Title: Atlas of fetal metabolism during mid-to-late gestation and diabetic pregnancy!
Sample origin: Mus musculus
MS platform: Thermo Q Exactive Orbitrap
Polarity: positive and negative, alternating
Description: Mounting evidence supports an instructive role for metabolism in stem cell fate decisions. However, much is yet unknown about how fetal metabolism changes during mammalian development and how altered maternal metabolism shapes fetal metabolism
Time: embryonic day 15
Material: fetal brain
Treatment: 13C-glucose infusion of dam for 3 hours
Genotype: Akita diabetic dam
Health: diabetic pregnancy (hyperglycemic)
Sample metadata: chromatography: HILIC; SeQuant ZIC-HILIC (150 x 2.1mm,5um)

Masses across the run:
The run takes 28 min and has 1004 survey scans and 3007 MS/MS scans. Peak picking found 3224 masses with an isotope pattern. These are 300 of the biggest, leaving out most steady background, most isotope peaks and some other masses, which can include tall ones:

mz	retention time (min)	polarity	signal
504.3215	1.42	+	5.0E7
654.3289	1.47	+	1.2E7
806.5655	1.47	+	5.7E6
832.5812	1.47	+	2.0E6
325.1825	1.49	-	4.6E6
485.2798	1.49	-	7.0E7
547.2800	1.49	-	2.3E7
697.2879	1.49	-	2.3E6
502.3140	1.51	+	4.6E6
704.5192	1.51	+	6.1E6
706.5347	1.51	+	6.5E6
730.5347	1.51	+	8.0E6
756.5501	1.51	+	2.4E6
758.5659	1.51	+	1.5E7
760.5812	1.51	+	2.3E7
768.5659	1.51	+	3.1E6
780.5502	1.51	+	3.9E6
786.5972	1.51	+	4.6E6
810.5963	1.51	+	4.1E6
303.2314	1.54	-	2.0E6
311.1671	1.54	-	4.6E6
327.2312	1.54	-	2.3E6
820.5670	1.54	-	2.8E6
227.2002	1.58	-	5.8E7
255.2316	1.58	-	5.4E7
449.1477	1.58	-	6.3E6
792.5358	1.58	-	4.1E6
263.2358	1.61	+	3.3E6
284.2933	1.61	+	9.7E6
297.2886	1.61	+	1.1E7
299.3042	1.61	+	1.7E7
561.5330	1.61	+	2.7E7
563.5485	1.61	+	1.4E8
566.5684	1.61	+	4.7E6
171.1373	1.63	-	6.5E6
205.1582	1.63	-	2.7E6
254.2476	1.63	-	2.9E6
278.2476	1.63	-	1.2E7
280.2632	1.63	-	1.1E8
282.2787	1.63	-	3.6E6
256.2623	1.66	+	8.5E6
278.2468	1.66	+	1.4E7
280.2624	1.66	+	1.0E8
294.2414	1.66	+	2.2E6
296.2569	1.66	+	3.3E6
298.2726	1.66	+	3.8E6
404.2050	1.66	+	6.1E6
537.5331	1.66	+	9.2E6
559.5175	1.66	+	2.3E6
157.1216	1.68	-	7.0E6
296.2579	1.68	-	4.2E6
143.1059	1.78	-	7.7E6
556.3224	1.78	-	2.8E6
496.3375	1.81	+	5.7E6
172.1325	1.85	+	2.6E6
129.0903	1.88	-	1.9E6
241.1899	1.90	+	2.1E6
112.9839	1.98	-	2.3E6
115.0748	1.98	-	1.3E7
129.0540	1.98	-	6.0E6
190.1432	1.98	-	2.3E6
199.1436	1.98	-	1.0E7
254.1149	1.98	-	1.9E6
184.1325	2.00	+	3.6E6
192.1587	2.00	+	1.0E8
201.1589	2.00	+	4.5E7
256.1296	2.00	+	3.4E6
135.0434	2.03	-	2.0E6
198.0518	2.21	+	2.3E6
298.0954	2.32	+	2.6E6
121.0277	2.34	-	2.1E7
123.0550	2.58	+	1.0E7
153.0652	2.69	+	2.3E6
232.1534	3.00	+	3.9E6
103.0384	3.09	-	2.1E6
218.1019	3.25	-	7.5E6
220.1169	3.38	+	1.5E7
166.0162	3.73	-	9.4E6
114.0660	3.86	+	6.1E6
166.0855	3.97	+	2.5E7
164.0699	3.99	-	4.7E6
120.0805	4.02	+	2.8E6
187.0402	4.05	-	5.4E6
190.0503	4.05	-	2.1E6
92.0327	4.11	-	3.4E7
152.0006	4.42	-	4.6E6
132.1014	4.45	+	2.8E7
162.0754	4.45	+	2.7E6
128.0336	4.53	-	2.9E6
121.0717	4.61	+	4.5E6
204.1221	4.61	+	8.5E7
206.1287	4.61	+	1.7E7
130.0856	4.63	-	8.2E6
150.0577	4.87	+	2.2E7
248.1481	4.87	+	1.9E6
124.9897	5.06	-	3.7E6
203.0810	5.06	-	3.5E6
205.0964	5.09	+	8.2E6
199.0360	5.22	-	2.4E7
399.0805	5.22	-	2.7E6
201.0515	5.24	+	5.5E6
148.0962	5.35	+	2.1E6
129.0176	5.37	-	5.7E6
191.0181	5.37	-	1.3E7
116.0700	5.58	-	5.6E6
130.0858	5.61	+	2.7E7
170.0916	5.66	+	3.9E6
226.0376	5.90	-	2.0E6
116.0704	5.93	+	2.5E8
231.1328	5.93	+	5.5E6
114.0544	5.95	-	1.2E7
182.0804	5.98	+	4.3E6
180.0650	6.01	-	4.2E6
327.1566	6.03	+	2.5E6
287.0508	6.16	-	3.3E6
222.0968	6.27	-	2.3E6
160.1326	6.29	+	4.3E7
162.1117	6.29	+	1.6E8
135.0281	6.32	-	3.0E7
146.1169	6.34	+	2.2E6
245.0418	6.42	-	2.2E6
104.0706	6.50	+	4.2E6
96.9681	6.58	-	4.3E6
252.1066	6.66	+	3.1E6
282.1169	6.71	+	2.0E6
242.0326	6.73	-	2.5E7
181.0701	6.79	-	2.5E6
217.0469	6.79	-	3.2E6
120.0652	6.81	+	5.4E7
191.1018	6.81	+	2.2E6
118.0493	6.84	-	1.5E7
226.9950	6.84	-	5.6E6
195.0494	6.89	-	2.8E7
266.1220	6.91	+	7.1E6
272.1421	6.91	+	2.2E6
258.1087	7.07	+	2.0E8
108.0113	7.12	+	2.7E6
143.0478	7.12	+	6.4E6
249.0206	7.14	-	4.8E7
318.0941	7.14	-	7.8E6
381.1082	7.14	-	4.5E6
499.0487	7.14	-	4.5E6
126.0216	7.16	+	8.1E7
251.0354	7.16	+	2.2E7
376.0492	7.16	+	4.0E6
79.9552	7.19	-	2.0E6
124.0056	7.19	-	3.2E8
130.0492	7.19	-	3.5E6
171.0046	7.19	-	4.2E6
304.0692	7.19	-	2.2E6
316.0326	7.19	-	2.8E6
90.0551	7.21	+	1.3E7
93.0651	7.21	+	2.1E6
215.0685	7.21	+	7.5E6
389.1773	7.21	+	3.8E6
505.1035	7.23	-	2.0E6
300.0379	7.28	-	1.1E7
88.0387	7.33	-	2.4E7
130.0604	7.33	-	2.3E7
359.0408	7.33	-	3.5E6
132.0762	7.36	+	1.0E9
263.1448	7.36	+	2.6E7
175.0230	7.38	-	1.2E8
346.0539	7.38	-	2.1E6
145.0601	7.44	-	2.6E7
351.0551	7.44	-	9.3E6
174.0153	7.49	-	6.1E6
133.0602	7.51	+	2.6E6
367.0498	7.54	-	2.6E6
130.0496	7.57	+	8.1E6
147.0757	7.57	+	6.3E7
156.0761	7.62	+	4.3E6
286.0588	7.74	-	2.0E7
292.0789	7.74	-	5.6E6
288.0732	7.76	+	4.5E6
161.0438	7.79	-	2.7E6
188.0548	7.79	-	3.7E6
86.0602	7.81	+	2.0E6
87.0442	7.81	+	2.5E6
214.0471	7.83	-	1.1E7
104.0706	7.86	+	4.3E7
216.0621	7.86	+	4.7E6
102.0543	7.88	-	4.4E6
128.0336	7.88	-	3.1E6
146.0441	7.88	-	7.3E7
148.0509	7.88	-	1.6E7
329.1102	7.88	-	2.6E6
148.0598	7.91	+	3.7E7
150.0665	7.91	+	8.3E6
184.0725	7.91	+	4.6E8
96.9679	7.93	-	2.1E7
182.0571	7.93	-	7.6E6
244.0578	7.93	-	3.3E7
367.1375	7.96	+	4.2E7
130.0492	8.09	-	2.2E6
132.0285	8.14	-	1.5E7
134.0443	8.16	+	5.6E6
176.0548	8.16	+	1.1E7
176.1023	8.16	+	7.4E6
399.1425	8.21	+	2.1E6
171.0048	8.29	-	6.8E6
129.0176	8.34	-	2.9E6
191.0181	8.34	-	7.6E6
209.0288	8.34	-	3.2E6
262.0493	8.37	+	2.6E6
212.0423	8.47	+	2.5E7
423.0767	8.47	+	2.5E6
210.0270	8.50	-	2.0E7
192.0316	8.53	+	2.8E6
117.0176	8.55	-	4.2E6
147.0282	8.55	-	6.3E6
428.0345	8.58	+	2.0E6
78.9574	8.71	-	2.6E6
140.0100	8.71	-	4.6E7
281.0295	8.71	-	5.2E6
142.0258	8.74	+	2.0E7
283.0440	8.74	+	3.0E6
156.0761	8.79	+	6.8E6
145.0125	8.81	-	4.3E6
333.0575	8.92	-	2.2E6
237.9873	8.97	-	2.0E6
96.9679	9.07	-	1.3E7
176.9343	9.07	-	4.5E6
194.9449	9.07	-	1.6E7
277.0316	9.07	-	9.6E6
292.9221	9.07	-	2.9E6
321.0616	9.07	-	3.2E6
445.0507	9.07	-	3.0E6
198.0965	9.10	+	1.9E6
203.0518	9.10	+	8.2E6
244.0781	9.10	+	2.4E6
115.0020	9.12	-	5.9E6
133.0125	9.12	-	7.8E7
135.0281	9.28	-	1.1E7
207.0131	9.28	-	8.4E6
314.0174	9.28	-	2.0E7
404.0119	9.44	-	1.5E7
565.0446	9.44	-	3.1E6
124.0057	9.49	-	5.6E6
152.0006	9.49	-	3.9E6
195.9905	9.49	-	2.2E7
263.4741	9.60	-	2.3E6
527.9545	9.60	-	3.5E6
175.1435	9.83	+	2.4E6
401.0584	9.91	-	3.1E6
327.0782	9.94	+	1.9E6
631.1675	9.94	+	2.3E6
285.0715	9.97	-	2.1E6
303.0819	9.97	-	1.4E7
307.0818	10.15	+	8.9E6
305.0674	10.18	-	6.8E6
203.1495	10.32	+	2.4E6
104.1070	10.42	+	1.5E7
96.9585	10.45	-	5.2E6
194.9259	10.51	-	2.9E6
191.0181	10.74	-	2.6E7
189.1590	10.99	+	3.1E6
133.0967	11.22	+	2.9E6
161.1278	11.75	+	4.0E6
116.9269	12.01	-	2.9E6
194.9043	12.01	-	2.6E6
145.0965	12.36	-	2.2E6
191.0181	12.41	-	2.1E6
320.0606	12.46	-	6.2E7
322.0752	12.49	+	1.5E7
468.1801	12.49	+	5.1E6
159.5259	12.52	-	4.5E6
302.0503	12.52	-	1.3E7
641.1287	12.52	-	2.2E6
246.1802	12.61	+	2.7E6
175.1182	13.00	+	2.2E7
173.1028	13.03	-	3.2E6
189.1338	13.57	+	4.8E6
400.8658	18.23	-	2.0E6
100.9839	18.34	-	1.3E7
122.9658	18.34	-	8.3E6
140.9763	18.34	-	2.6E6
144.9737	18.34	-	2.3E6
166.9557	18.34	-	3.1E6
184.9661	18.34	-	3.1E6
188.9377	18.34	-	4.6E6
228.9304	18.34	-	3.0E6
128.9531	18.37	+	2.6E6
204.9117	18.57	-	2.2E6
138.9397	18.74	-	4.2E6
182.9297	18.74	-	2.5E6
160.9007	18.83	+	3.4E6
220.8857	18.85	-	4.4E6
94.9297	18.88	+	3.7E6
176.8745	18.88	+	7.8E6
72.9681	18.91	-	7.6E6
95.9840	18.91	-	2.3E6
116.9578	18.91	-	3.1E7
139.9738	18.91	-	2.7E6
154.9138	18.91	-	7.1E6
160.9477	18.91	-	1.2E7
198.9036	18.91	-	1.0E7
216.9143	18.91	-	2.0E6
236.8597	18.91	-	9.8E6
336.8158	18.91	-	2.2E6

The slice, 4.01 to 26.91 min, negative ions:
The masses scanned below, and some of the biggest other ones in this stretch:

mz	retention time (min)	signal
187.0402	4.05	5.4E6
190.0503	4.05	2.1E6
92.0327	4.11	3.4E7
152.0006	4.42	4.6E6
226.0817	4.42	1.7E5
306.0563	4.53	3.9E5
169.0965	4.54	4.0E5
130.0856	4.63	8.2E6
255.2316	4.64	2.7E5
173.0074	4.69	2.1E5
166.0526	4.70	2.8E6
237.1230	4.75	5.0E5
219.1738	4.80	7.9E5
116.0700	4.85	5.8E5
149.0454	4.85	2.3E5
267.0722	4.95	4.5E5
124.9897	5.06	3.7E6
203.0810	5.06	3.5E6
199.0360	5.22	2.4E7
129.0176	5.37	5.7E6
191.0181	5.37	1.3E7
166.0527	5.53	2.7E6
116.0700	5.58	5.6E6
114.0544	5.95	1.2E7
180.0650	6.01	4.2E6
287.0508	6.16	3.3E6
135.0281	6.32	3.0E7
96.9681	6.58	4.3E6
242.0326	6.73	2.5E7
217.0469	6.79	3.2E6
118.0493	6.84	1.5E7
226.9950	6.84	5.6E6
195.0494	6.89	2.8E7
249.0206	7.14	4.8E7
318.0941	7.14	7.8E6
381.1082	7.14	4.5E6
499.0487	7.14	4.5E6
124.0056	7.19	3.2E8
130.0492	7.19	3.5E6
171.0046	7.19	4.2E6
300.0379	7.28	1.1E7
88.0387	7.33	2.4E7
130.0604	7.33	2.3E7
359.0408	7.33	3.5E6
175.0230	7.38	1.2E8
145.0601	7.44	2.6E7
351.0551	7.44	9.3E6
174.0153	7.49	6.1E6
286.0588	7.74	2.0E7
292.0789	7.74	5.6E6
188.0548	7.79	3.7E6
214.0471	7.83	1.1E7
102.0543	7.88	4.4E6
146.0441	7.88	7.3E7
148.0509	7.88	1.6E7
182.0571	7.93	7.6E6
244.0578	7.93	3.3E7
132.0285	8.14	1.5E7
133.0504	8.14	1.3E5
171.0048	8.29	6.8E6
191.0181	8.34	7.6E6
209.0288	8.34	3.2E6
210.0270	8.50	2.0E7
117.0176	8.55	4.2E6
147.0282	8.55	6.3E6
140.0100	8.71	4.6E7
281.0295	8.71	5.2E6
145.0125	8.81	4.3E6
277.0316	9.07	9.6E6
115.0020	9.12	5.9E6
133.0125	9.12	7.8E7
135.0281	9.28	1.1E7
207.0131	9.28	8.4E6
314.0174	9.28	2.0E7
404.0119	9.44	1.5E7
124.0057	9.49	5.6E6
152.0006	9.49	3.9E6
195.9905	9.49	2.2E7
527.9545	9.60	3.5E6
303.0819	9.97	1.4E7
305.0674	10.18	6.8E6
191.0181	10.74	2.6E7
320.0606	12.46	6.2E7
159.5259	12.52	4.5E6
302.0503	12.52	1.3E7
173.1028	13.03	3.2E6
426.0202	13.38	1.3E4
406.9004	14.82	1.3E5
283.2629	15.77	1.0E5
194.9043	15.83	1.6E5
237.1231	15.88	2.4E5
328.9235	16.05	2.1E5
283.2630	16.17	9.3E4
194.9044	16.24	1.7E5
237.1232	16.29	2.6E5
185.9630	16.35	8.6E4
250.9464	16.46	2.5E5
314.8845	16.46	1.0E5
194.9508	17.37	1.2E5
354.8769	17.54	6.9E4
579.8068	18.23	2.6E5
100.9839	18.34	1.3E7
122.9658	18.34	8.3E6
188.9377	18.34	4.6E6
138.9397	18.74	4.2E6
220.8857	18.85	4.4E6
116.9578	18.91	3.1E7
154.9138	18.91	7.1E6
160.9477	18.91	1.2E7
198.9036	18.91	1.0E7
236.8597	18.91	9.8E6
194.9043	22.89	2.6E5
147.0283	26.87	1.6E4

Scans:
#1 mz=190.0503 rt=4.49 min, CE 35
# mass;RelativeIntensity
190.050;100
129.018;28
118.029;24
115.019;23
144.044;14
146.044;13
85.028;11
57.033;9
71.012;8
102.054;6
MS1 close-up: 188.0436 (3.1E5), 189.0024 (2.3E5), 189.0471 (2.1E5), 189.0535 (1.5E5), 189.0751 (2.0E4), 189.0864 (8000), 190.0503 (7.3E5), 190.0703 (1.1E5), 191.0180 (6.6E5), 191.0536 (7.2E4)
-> Ion formula probably C10H8NO3-.

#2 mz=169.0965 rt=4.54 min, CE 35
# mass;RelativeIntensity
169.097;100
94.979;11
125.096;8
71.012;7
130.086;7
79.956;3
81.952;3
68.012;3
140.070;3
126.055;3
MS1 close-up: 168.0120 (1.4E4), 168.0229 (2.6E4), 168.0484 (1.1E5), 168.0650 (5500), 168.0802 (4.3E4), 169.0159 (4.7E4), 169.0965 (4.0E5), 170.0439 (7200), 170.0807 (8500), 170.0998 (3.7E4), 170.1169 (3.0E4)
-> Ion formula probably C8H13N2O2-. This spectrum alone may not be enough to confirm it.

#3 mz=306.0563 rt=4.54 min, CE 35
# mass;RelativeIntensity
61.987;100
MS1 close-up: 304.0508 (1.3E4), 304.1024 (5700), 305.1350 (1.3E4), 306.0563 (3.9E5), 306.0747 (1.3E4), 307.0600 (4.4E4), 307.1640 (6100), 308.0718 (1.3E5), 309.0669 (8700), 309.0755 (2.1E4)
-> Likely inorganic or metal-containing ion. This scan alone may not settle the call.

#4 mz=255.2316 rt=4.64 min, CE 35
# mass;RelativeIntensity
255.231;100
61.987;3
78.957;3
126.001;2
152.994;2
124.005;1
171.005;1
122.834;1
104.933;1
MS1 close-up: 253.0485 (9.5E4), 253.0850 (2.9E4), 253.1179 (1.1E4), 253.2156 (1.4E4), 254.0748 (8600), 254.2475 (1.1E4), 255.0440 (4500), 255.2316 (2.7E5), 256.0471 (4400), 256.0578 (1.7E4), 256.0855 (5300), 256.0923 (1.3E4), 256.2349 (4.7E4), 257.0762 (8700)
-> Ion formula probably C16H31O2-.

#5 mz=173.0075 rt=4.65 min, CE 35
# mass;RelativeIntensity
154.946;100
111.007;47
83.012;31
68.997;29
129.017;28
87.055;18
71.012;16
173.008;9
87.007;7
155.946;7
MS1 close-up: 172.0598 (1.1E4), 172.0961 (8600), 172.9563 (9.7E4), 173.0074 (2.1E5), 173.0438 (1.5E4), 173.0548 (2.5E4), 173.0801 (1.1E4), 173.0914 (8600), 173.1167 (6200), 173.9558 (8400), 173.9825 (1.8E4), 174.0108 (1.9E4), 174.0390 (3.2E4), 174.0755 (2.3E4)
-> Ion formula probably C6H5O6-. This ion alone may not settle the call. Much of the strong signal is not assigned to this ion.

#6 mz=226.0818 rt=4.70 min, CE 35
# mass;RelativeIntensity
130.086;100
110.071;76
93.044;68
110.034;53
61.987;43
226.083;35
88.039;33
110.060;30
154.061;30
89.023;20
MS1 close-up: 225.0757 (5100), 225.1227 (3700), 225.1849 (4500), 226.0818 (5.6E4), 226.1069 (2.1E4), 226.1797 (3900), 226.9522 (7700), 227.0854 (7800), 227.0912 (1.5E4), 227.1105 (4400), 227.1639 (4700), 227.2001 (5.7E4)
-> Ion formula probably C9H12N3O4-. This scan alone may not settle the call.

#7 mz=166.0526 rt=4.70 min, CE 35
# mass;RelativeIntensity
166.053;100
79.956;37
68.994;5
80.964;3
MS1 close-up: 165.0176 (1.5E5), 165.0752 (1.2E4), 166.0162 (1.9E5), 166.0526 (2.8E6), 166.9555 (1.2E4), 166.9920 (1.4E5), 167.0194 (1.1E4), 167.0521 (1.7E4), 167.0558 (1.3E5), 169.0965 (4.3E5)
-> Likely inorganic or metal-containing ion. This scan alone may not settle the call.

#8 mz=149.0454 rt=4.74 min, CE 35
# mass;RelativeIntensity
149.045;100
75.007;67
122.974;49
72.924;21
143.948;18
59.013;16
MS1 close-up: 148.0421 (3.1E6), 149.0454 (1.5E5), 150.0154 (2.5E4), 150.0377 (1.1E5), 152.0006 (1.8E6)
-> Ion formula probably C5H9O5-. This scan alone may not settle the call. Much of the strong signal is not assigned to this ion.

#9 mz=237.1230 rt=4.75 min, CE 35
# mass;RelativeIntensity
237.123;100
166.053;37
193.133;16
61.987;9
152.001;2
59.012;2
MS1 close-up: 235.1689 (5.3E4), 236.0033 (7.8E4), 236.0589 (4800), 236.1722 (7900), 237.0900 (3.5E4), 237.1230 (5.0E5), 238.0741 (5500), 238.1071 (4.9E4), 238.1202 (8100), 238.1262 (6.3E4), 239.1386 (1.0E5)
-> Ion formula probably C12H17N2O3-. This scan alone may not settle the call.

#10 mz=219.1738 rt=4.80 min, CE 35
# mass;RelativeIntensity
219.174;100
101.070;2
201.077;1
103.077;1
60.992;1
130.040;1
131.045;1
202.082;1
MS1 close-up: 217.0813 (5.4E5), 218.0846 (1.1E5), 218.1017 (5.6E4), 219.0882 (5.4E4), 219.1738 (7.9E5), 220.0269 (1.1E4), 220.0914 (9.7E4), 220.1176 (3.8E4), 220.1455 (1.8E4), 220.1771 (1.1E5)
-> Ion formula probably C15H23O-. This scan alone may not settle the call.

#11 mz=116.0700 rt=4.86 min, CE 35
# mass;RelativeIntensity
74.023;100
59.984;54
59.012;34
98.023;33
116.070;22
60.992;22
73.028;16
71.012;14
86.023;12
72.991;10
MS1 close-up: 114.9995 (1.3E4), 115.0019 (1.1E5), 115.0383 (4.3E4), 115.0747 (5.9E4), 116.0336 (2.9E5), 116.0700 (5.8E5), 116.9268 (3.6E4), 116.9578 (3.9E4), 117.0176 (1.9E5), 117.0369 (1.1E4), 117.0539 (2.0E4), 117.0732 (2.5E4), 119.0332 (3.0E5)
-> Precursor loses C3H6 to 74.023, C2H7N to 71.012. No formula scored well. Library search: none.

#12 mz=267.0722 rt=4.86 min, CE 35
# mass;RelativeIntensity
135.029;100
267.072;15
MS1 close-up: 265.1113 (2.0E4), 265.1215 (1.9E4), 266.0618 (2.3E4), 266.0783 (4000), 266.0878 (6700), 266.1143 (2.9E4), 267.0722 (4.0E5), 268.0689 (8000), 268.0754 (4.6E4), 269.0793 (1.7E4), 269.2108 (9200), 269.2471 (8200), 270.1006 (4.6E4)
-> [M-H]- of C10H12N4O5, probably Inosine, O=c1nc[nH]c2c1ncn2C1OC(CO)C(O)C1O.
Fragment ions:
- 135.029 C4H7O5- loss of C6H4N4
- 267.072 precursor
Chance of each structure for C10H12N4O5 [M-H]-:
- Inosine, O=c1nc[nH]c2c1ncn2C1OC(CO)C(O)C1O 0.74
- Allopurinol riboside, OCC1OC(n2ncc3c(O)ncnc32)C(O)C1O 0.06
- none of these 0.20

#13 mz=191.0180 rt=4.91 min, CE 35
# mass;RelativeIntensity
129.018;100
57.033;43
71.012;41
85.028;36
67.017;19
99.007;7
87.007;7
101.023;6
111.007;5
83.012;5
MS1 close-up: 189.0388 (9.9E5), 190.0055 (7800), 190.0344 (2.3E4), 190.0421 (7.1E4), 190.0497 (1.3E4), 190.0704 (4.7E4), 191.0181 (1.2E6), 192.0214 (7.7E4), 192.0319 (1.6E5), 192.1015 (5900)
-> Composition C6H7O7-; not identified further. Much of the strong signal is not assigned to this ion.

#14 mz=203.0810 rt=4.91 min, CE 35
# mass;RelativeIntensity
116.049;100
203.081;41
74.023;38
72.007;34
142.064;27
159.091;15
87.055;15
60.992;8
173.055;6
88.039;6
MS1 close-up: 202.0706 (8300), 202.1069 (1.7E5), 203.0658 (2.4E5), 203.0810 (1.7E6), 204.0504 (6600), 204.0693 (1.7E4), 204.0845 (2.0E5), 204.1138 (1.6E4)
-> Ion formula probably C11H11N2O2-. This spectrum alone may not be enough to confirm it. Much of the strong signal is not assigned to this ion.

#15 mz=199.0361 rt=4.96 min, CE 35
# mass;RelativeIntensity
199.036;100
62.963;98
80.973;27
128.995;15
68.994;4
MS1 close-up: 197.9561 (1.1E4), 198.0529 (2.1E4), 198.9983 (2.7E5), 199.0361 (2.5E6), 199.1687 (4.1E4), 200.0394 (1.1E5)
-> Ion formula probably C5H12O6P-. Much of the strong signal is not assigned to this ion.

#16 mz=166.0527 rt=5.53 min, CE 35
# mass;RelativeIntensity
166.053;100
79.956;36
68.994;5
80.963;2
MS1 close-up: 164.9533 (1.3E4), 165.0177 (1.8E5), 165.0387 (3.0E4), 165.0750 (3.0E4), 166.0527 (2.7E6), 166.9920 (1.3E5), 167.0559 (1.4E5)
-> Likely inorganic or metal-containing ion. This scan alone may not settle the call.

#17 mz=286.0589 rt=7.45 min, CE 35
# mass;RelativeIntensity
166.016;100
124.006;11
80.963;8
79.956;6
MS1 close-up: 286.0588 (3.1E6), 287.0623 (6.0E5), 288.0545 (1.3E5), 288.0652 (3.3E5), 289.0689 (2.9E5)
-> C8H16NO8S-; most likely C8H17NO8S as [M-H]-. No structure assigned.

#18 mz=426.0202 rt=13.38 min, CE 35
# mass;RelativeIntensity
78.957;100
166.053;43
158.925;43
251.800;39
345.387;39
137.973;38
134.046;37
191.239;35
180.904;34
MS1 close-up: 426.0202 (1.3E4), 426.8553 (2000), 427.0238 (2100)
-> Composition C10H14N5O10P2-; not identified further. Much of the strong signal is not assigned to this ion.

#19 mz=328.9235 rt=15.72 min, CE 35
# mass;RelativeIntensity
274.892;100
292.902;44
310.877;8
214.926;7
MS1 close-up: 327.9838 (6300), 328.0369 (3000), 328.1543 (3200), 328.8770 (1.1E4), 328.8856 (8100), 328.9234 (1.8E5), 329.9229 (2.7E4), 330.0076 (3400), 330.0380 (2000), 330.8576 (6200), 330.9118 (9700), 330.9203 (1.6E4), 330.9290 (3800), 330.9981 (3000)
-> Likely inorganic or metal-containing ion.

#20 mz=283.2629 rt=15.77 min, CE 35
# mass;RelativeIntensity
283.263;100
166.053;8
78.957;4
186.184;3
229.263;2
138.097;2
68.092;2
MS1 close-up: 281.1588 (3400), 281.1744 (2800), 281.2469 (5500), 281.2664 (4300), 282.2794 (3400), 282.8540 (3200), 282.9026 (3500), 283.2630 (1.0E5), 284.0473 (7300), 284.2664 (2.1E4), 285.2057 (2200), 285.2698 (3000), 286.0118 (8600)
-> Ion formula probably C18H35O2-.

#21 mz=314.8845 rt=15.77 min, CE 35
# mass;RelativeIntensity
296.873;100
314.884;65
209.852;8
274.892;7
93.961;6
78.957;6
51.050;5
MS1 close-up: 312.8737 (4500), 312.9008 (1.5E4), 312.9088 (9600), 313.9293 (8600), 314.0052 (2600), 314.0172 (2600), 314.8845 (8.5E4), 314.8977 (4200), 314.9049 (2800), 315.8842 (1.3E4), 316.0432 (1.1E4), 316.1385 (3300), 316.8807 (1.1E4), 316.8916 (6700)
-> Likely inorganic or metal-containing ion. This scan alone may not settle the call.

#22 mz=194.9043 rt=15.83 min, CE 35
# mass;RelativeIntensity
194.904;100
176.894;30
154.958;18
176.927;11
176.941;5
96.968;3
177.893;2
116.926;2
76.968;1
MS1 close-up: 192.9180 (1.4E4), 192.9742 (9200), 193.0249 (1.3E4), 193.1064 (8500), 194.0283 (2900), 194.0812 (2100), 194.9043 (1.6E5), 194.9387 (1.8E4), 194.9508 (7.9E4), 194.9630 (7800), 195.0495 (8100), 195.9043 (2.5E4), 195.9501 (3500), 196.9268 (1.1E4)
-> Likely inorganic or metal-containing ion.

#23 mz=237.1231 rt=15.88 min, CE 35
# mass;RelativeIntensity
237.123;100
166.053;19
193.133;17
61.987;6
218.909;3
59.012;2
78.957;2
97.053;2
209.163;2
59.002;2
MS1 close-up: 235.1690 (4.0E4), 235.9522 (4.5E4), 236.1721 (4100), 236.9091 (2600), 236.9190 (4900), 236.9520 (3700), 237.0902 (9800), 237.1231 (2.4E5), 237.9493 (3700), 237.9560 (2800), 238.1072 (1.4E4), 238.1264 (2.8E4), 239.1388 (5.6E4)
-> Ion formula probably C12H17N2O3-. This scan alone may not settle the call.

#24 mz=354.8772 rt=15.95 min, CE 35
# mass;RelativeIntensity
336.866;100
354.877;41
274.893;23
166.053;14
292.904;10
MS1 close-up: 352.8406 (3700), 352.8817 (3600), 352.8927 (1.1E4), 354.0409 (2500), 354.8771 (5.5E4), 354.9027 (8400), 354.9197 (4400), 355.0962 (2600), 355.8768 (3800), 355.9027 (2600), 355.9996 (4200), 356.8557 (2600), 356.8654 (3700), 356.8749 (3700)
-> Likely inorganic or metal-containing ion.

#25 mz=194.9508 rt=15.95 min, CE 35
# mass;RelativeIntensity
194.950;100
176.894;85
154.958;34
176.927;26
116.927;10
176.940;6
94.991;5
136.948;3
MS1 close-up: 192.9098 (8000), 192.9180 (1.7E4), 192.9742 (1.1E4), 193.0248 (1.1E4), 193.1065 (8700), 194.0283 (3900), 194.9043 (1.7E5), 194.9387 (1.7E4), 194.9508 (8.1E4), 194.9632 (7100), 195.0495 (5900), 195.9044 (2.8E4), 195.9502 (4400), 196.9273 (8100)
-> Likely inorganic or metal-containing ion. The spectrum may be mixed.

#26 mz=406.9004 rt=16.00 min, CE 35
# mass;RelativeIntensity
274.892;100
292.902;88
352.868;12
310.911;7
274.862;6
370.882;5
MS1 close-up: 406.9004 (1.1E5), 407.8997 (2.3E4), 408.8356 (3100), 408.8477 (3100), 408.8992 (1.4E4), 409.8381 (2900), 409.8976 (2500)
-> Likely inorganic or metal-containing ion.

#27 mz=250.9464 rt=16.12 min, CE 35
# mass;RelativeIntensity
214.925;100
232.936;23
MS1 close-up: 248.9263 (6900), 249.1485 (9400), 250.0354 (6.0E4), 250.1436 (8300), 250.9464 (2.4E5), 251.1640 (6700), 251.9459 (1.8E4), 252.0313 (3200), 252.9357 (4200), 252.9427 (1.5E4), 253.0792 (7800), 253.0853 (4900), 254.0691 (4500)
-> Likely inorganic or metal-containing ion.

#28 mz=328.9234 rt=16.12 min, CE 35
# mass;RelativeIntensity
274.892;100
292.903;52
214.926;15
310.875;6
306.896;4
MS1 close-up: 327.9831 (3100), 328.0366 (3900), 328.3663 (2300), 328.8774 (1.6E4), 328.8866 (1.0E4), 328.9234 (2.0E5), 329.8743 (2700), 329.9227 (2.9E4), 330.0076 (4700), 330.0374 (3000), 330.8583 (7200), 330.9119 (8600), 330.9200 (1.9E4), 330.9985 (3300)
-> Likely inorganic or metal-containing ion.

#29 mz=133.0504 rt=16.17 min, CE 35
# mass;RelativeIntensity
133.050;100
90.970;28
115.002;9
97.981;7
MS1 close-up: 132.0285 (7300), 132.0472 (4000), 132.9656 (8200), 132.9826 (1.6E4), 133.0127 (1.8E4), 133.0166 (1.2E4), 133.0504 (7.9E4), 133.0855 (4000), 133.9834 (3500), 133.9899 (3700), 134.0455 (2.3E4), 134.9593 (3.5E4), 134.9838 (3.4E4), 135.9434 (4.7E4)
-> Ion formula probably C5H9O4-.

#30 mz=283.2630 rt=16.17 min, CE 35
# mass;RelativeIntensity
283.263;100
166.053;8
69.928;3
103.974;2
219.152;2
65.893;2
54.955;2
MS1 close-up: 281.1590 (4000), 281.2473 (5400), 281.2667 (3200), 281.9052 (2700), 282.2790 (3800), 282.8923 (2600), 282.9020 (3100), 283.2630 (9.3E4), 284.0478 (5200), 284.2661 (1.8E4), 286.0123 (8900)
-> Ion formula probably C18H35O2-.

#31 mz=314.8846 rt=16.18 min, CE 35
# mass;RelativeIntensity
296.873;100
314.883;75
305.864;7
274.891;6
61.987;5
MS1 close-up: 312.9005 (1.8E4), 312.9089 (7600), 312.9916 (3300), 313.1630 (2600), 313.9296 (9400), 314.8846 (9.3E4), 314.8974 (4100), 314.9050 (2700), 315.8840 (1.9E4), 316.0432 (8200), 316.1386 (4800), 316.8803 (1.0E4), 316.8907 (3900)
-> Likely inorganic or metal-containing ion. This scan alone may not settle the call.

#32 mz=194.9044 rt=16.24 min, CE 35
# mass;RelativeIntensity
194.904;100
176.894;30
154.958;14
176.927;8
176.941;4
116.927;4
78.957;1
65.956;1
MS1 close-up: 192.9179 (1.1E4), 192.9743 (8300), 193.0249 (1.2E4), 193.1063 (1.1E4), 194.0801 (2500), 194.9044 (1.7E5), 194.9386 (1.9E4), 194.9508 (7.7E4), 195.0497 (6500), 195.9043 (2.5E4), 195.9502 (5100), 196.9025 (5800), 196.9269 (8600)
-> Likely inorganic or metal-containing ion.

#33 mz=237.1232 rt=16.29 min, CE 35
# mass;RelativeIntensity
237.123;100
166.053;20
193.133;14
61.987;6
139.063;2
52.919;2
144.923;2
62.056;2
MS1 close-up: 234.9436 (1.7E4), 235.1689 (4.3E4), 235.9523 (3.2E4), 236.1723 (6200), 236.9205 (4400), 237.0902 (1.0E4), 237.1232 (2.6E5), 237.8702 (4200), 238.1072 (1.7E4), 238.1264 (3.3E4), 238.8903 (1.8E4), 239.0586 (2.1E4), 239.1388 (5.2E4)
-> Ion formula probably C12H17N2O3-. This scan alone may not settle the call.

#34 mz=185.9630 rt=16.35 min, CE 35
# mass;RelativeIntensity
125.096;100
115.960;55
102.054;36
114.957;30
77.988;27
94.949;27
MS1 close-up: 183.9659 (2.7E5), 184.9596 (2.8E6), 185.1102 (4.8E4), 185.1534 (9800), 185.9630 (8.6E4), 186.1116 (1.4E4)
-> Likely inorganic or metal-containing ion.

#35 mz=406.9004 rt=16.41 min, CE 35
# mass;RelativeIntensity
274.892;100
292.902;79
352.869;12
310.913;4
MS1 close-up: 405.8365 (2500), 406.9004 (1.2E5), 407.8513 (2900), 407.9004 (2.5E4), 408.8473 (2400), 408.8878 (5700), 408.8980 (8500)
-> Likely inorganic or metal-containing ion.

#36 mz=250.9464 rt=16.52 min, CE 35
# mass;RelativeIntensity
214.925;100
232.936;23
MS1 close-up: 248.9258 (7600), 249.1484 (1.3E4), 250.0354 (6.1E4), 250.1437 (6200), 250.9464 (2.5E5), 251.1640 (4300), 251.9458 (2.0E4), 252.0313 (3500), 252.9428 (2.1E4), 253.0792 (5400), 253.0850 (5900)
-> Likely inorganic or metal-containing ion.

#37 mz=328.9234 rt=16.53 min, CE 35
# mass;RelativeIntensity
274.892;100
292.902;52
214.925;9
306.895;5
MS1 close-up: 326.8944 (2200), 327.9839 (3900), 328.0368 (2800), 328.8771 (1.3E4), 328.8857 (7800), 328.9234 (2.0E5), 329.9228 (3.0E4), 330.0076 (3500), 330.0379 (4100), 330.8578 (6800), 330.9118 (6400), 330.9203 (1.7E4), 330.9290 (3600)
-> Likely inorganic or metal-containing ion.

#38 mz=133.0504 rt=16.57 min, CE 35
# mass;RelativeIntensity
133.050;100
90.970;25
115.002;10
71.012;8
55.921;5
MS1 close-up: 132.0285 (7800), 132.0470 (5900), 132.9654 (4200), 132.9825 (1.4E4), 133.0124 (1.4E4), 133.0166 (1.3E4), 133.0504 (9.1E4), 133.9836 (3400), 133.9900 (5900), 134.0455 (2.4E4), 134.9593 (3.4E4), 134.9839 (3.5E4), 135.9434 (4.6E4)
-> Ion formula probably C5H9O4-. This scan alone may not settle the call.

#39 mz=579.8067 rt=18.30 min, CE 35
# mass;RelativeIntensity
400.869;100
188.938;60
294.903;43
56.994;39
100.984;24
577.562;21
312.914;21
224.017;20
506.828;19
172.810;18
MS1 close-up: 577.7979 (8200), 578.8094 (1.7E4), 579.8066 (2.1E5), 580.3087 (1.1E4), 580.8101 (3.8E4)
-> Likely inorganic or metal-containing ion.

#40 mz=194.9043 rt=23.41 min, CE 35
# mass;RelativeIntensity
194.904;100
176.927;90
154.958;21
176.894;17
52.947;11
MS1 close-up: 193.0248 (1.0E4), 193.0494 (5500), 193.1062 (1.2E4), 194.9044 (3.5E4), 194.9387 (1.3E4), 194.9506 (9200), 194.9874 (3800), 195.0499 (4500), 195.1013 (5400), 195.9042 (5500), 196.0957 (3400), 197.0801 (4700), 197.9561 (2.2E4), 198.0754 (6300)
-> Likely inorganic or metal-containing ion. This scan alone may not settle the call. The spectrum may be mixed.

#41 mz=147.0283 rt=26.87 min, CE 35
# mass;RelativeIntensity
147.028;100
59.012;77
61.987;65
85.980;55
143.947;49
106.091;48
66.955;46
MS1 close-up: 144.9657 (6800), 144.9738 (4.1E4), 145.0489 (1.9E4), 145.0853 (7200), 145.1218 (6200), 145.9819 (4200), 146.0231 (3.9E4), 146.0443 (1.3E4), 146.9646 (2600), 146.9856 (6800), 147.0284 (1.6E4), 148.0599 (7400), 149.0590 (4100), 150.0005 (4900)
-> Likely inorganic or metal-containing ion.

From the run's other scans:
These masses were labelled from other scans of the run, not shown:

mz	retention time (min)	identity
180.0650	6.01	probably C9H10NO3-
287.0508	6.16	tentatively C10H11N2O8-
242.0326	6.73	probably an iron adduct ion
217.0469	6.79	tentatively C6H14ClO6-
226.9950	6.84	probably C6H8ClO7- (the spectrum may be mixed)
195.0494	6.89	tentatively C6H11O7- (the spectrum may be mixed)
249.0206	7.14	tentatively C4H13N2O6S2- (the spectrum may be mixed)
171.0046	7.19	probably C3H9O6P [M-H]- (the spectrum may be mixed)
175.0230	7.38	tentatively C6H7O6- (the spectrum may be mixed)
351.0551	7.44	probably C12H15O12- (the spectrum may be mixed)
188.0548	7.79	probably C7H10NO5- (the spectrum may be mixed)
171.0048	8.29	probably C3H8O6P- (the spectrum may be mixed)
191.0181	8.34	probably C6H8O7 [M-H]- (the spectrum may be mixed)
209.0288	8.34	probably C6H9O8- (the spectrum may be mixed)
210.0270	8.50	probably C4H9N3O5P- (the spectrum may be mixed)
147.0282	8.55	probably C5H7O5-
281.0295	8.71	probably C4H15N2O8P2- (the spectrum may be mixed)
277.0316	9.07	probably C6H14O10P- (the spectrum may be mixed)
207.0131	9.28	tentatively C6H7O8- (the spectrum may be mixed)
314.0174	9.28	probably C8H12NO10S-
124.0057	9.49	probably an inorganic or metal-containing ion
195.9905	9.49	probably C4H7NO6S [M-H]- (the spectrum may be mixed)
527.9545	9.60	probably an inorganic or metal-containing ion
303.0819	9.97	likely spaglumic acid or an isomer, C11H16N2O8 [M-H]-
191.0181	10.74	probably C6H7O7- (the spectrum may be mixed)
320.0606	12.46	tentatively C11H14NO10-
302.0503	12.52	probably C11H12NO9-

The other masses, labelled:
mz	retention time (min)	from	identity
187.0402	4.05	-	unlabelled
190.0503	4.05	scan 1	tentatively C10H8NO3-
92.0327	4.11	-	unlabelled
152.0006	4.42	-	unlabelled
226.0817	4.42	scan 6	tentatively C9H12N3O4-
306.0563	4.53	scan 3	probably an inorganic or metal-containing ion
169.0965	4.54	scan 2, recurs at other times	tentatively C8H13N2O2- (perhaps background, or a peak's tail)
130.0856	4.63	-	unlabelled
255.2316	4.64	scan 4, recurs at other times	tentatively C16H31O2- (perhaps background, or a peak's tail)
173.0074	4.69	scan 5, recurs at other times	tentatively C6H5O6- (the spectrum may be mixed) (perhaps background, or a peak's tail)
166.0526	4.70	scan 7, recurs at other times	probably an inorganic or metal-containing ion (perhaps background, or a peak's tail)
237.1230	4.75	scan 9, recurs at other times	tentatively C12H17N2O3- (perhaps background, or a peak's tail)
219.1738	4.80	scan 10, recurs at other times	tentatively C15H23O- (perhaps background, or a peak's tail)
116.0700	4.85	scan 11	unlabelled
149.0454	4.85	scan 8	tentatively C5H9O5- (the spectrum may be mixed)
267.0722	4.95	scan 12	likely Inosine, C10H12N4O5 [M-H]-
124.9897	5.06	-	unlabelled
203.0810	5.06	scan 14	tentatively C11H11N2O2- (the spectrum may be mixed)
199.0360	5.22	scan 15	tentatively C5H12O6P- (the spectrum may be mixed)
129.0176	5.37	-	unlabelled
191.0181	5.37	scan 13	probably C6H7O7- (the spectrum may be mixed)
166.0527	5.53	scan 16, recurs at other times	probably an inorganic or metal-containing ion (perhaps background, or a peak's tail)
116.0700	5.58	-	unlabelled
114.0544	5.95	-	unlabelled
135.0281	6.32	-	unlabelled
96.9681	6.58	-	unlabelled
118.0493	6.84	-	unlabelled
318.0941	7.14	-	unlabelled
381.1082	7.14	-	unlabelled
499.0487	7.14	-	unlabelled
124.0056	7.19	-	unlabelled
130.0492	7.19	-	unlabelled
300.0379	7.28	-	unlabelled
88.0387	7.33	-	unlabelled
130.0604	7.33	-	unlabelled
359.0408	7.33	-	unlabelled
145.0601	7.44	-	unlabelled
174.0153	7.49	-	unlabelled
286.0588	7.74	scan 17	probably C8H17NO8S [M-H]-
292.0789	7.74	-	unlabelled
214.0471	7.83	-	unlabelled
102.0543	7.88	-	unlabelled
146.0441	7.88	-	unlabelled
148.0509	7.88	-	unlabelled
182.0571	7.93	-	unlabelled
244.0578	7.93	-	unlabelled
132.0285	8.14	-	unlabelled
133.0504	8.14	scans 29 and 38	tentatively C5H9O4-
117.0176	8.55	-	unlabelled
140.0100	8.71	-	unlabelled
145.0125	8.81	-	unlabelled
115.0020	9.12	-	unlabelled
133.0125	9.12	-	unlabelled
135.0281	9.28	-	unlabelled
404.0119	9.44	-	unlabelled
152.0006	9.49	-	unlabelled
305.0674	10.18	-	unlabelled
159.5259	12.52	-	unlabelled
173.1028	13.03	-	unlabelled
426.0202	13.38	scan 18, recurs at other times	probably C10H14N5O10P2- (the spectrum may be mixed) (perhaps background, or a peak's tail)
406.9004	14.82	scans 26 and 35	probably an inorganic or metal-containing ion
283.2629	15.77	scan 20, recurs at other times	tentatively C18H35O2- (perhaps background, or a peak's tail)
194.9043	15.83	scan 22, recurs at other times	probably an inorganic or metal-containing ion (perhaps background, or a peak's tail)
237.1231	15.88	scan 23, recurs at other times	tentatively C12H17N2O3- (perhaps background, or a peak's tail)
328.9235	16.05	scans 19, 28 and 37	probably an inorganic or metal-containing ion
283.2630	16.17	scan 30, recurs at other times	tentatively C18H35O2- (perhaps background, or a peak's tail)
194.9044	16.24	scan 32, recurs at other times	probably an inorganic or metal-containing ion (perhaps background, or a peak's tail)
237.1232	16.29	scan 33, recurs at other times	tentatively C12H17N2O3- (perhaps background, or a peak's tail)
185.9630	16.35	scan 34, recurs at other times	probably an inorganic or metal-containing ion (perhaps background, or a peak's tail)
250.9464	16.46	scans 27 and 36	probably an inorganic or metal-containing ion
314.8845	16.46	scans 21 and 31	probably an inorganic or metal-containing ion
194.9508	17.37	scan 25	probably an inorganic or metal-containing ion
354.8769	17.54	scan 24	probably an inorganic or metal-containing ion
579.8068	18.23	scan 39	probably an inorganic or metal-containing ion
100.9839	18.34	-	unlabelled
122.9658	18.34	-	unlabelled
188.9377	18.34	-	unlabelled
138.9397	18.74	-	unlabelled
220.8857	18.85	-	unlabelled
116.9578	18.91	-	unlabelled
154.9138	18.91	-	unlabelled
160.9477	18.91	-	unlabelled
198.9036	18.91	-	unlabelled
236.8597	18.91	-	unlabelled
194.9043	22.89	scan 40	probably an inorganic or metal-containing ion
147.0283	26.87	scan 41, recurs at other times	probably an inorganic or metal-containing ion (perhaps background, or a peak's tail)